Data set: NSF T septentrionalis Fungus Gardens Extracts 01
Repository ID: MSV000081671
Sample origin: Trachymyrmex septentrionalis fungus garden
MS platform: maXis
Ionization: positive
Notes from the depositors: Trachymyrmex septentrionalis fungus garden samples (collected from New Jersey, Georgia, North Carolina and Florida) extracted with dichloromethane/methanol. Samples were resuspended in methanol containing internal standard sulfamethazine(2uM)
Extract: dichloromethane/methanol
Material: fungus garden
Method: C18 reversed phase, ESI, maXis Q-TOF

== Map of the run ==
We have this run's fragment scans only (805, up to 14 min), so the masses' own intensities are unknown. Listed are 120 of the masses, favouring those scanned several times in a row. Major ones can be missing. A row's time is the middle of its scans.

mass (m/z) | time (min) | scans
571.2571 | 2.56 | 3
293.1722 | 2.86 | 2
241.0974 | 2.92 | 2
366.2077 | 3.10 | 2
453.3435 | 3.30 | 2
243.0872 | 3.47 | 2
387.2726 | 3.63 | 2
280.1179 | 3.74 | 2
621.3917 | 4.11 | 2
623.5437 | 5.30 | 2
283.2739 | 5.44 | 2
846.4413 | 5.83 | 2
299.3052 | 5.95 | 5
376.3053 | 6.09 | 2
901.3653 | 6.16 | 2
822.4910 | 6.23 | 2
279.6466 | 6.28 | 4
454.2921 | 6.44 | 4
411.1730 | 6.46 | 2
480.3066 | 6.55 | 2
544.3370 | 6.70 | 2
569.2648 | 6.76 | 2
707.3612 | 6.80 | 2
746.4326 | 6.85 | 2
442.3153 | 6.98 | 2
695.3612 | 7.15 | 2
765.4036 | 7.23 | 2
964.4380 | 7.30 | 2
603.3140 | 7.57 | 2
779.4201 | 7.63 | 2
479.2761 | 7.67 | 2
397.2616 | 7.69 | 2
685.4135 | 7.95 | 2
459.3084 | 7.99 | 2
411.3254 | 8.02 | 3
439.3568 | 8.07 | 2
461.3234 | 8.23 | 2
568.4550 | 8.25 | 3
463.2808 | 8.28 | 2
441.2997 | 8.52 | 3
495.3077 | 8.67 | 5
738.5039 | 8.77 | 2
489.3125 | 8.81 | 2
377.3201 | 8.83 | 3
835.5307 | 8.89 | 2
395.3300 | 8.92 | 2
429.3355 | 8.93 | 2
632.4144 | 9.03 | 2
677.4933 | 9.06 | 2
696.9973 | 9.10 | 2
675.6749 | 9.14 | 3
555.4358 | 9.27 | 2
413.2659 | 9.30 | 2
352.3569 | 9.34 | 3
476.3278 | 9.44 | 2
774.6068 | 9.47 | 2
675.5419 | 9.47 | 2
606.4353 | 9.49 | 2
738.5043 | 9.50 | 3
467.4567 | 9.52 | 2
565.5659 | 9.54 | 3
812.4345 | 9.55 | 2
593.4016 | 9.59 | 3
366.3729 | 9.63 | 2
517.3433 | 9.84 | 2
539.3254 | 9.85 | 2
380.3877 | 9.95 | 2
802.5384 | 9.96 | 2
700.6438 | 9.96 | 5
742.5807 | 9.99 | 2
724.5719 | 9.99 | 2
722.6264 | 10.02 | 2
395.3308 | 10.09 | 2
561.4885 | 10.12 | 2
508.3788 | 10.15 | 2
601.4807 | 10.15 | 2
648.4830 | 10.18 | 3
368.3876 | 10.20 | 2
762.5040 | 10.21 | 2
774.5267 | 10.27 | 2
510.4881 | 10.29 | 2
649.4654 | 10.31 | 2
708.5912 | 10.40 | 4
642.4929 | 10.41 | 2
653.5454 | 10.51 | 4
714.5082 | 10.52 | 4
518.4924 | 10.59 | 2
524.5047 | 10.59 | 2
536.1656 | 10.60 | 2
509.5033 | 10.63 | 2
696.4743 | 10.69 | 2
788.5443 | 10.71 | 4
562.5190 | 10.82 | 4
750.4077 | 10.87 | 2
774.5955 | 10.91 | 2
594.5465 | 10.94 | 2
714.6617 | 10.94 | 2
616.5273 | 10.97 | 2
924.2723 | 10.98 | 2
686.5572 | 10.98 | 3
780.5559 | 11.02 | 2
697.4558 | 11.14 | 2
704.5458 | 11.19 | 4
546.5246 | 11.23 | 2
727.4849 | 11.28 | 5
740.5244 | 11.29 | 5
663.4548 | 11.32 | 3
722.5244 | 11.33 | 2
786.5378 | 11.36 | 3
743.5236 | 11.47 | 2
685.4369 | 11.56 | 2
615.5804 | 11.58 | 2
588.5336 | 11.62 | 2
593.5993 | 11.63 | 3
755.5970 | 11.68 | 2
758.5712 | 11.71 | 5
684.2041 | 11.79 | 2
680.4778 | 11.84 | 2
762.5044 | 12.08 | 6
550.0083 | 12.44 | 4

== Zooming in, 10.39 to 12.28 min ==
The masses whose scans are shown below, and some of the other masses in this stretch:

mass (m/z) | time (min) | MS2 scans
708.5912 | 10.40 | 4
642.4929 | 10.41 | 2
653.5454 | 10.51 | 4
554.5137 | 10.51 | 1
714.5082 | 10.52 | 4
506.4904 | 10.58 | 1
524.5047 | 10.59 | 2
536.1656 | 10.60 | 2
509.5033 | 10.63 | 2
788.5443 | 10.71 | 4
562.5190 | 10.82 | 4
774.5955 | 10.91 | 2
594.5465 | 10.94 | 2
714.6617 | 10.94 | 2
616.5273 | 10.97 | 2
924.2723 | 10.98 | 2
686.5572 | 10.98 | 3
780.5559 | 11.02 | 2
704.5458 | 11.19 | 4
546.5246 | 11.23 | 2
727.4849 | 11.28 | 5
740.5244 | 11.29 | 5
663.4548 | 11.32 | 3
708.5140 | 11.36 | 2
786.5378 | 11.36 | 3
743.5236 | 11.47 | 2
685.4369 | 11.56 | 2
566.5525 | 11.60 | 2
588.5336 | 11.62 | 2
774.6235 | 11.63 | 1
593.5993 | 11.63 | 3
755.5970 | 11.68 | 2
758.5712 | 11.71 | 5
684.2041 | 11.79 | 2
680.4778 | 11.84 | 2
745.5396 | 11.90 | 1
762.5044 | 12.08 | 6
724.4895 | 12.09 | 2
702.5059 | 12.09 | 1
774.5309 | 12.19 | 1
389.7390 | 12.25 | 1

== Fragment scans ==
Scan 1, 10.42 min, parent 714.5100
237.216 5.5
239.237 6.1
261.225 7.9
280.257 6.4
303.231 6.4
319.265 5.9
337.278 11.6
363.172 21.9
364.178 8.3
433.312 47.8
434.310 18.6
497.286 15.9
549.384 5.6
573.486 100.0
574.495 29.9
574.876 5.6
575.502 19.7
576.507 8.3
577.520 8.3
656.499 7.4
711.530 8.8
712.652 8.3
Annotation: Fragments are those of a phosphatidylethanolamine. Mass fits PE 34:3, C39H72NO8P, as [M+H]+. Only the total of carbons and double bonds is known.
Peak assignments: 239.237 C16H31O+; 303.231 C20H31O2+; 363.172 C20H28O4P+; 573.486 C37H65O4+; 574.495 C33H69NO4P+; 575.502 C37H67O4+; 577.520 C37H69O4+; 656.499 C37H71NO6P+ (loss of C2H2O2)

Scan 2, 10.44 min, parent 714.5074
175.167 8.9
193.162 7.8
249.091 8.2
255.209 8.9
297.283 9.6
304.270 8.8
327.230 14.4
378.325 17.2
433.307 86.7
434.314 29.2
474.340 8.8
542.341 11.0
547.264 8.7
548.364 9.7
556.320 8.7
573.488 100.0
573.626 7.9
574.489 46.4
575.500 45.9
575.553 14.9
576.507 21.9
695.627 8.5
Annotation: [M+H]+ of PE 34:3, C39H72NO8P (rule-based lipid annotation). Sum composition; the individual chains are not resolved.
Peak assignments: 249.091 C17H13O2+; 327.230 C15H36O5P+; 433.307 C23H46O5P+; 573.488 C37H65O4+

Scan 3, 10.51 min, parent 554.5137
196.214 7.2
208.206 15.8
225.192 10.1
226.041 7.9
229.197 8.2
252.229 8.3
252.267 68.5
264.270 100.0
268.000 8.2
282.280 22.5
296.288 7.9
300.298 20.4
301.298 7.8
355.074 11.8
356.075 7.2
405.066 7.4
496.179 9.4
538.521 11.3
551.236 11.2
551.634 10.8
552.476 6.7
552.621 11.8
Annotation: Ion formula C34H68NO4+; adduct and structure open.

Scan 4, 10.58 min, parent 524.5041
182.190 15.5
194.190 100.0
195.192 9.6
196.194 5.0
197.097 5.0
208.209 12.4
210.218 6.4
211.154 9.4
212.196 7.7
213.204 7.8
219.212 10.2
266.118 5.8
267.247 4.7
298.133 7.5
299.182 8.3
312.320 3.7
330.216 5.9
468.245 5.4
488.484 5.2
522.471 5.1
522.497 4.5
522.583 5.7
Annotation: Tentatively the lipid Cer 33:1;O2 (C33H65NO3, [M+H]+). Confidence 0.50.
Peak assignments: 182.190 C12H24N+; 194.190 C13H24N+; 488.484 C33H62NO+ (loss of 2 H2O)

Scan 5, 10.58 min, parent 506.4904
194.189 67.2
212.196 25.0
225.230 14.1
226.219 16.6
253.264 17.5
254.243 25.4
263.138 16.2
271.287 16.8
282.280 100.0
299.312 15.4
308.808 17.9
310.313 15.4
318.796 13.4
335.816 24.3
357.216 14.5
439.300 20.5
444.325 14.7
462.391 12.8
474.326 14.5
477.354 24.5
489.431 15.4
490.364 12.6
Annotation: Ion formula probably C33H64NO2+. Another ion of the same compound would help confirm this. Some main peaks are unassigned, so the spectrum may be mixed.

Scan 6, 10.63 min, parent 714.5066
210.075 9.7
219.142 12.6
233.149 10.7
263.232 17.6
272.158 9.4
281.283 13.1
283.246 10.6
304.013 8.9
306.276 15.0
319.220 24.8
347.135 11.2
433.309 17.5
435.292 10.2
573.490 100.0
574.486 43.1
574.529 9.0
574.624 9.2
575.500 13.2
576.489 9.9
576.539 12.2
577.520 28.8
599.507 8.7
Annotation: Ion formula C39H73NO8P+; adduct and structure open. Confidence 0.99. Likely class: Glycerophospholipids.
Peak assignments: 210.075 C10H12NO4+; 281.283 C19H37O+; 433.309 C23H46O5P+; 573.490 C37H65O4+; 577.520 C37H69O4+

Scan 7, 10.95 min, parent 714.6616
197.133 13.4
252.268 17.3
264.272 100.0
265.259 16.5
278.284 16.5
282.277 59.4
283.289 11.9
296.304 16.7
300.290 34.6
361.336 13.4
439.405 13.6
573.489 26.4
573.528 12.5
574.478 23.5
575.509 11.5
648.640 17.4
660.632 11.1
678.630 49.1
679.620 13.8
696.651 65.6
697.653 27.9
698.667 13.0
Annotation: Ion formula C43H88NO6+; adduct and structure open. This scan alone may not settle the call.

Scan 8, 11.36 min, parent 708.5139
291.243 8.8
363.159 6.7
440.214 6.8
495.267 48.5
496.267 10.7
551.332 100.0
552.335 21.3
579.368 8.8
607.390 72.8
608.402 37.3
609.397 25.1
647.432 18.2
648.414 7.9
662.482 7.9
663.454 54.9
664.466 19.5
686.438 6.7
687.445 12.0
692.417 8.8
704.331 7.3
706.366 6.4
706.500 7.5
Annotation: Ranked ion formulas (unconfirmed): C51H66NO+, score 0.18.

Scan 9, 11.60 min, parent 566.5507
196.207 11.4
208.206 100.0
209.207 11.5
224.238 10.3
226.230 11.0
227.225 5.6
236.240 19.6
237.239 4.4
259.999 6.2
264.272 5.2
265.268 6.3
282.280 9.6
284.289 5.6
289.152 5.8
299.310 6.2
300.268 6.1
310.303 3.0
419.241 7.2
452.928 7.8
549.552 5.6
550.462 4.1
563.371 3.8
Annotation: Ion formula probably C36H72NO3+. Confidence 0.79. Likely class: Sphingolipids. This scan alone may not settle the call.
Peak assignments: 208.206 C14H26N+; 224.238 C15H30N+; 282.280 C18H36NO+; 300.268 C21H34N+

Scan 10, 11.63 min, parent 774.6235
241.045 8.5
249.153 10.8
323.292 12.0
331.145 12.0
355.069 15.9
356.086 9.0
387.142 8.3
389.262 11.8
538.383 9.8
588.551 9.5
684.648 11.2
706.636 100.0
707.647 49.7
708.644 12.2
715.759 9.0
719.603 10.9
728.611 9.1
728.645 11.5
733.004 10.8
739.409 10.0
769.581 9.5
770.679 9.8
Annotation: Ion formula probably C47H84NO7+.

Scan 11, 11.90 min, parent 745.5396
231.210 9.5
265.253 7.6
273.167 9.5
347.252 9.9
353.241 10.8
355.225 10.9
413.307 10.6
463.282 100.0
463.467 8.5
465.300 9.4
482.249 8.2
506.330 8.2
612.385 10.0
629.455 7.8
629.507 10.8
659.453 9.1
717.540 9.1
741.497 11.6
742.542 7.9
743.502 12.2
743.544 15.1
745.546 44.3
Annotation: Ion formula probably C48H73O6+. Confidence 0.58.
Peak assignments: 231.210 C17H27+; 265.253 C18H33O+; 463.282 C30H39O4+; 465.300 C30H41O4+; 629.455 C42H61O4+; 629.507 C47H65+; 745.546 C48H73O6+ precursor

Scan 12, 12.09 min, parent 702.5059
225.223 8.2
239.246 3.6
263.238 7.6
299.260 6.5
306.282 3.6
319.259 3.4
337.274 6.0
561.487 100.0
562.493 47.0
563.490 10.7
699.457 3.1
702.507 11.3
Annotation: phosphatidylethanolamine; PE 33:2; C38H72NO8P; [M+H]+. Only the total of carbons and double bonds is known.
Peak assignments: 263.238 C18H31O+; 337.274 C21H37O3+; 561.487 C36H65O4+; 562.493 C32H69NO4P+; 702.507 C38H73NO8P+ precursor

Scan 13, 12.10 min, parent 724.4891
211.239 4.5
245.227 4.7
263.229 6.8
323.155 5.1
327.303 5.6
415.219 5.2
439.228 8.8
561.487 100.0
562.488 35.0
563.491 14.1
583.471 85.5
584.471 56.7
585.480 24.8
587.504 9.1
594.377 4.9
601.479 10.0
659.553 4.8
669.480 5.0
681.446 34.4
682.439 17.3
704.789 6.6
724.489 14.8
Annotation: Elutes with scan 12, and together they fit one molecule, C38H72NO8P, as [M+H]+ there and [M+Na]+ here. The ion is then C38H72NNaO8P+.
Peak assignments: 245.227 C18H29+; 601.479 C36H66NaO5+; 669.480 C36H71NaO7P+ (loss of C2HNO); 681.446 C36H67NaO8P+ (loss of C2H5N); 682.439 C35H66NNaO8P+ (loss of C3H6); 724.489 C38H72NNaO8P+ precursor

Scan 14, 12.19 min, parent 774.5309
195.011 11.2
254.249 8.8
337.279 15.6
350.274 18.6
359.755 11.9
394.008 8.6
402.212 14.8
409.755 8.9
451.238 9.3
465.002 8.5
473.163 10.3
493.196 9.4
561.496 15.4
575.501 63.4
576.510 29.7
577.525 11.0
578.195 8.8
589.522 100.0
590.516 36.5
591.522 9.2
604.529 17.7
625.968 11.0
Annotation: Lipid: PS 35:2 (C41H76NO10P, [M+H]+). Only the total of carbons and double bonds is known.
Peak assignments: 575.501 C37H67O4+; 576.510 C33H71NO4P+; 590.516 C37H68NO4+; 604.529 C38H70NO4+

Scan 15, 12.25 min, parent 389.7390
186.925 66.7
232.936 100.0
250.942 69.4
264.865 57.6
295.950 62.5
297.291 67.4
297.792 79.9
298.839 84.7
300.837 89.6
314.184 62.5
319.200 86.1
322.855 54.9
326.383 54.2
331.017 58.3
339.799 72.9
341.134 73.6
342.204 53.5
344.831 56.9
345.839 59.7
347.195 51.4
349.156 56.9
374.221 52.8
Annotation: Reads as inorganic or metal-containing ion. Confidence 0.65.

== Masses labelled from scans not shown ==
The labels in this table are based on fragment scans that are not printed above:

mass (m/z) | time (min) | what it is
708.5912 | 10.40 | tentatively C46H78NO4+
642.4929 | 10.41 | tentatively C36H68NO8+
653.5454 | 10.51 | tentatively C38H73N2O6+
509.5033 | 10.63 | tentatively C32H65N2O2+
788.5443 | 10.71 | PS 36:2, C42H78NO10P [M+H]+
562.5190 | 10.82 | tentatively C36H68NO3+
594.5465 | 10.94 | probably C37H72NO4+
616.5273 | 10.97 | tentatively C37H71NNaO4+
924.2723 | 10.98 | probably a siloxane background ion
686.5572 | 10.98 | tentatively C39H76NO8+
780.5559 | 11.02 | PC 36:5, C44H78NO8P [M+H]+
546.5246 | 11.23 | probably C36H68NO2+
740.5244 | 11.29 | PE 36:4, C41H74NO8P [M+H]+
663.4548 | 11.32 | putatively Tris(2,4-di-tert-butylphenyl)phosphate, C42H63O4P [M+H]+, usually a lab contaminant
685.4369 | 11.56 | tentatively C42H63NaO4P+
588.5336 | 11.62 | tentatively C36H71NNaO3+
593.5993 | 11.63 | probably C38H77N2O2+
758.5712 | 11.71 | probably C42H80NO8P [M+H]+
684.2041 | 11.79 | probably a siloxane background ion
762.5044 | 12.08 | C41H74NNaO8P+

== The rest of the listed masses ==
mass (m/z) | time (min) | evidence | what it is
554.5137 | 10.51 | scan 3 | probably C34H68NO4+
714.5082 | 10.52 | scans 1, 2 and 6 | PE 34:3, C39H72NO8P [M+H]+
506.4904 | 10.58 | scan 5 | tentatively C33H64NO2+ (the spectrum may be mixed)
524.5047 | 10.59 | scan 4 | tentatively Cer 33:1;O2, C33H65NO3 [M+H]+
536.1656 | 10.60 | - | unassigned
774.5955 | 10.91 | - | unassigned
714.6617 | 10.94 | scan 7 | probably C43H88NO6+
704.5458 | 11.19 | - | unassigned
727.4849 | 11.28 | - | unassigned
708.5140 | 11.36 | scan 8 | unassigned
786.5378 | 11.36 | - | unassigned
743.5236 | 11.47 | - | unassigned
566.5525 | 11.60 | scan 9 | tentatively C36H72NO3+
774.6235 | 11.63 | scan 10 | tentatively C47H84NO7+
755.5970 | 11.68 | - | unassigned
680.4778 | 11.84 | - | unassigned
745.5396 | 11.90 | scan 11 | tentatively C48H73O6+
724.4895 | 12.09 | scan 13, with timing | probably [M+Na]+ of the molecule that gives 702.5059 (PE 33:2)
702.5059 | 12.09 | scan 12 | PE 33:2, C38H72NO8P [M+H]+
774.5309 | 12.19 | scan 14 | PS 35:2, C41H76NO10P [M+H]+
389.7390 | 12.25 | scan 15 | probably an inorganic or metal-containing ion

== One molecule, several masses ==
- At 12.09 min, 2 masses probably come from one molecule, PE 33:2 (C38H72NO8P): 702.5059 [M+H]+ and 724.4895 [M+Na]+.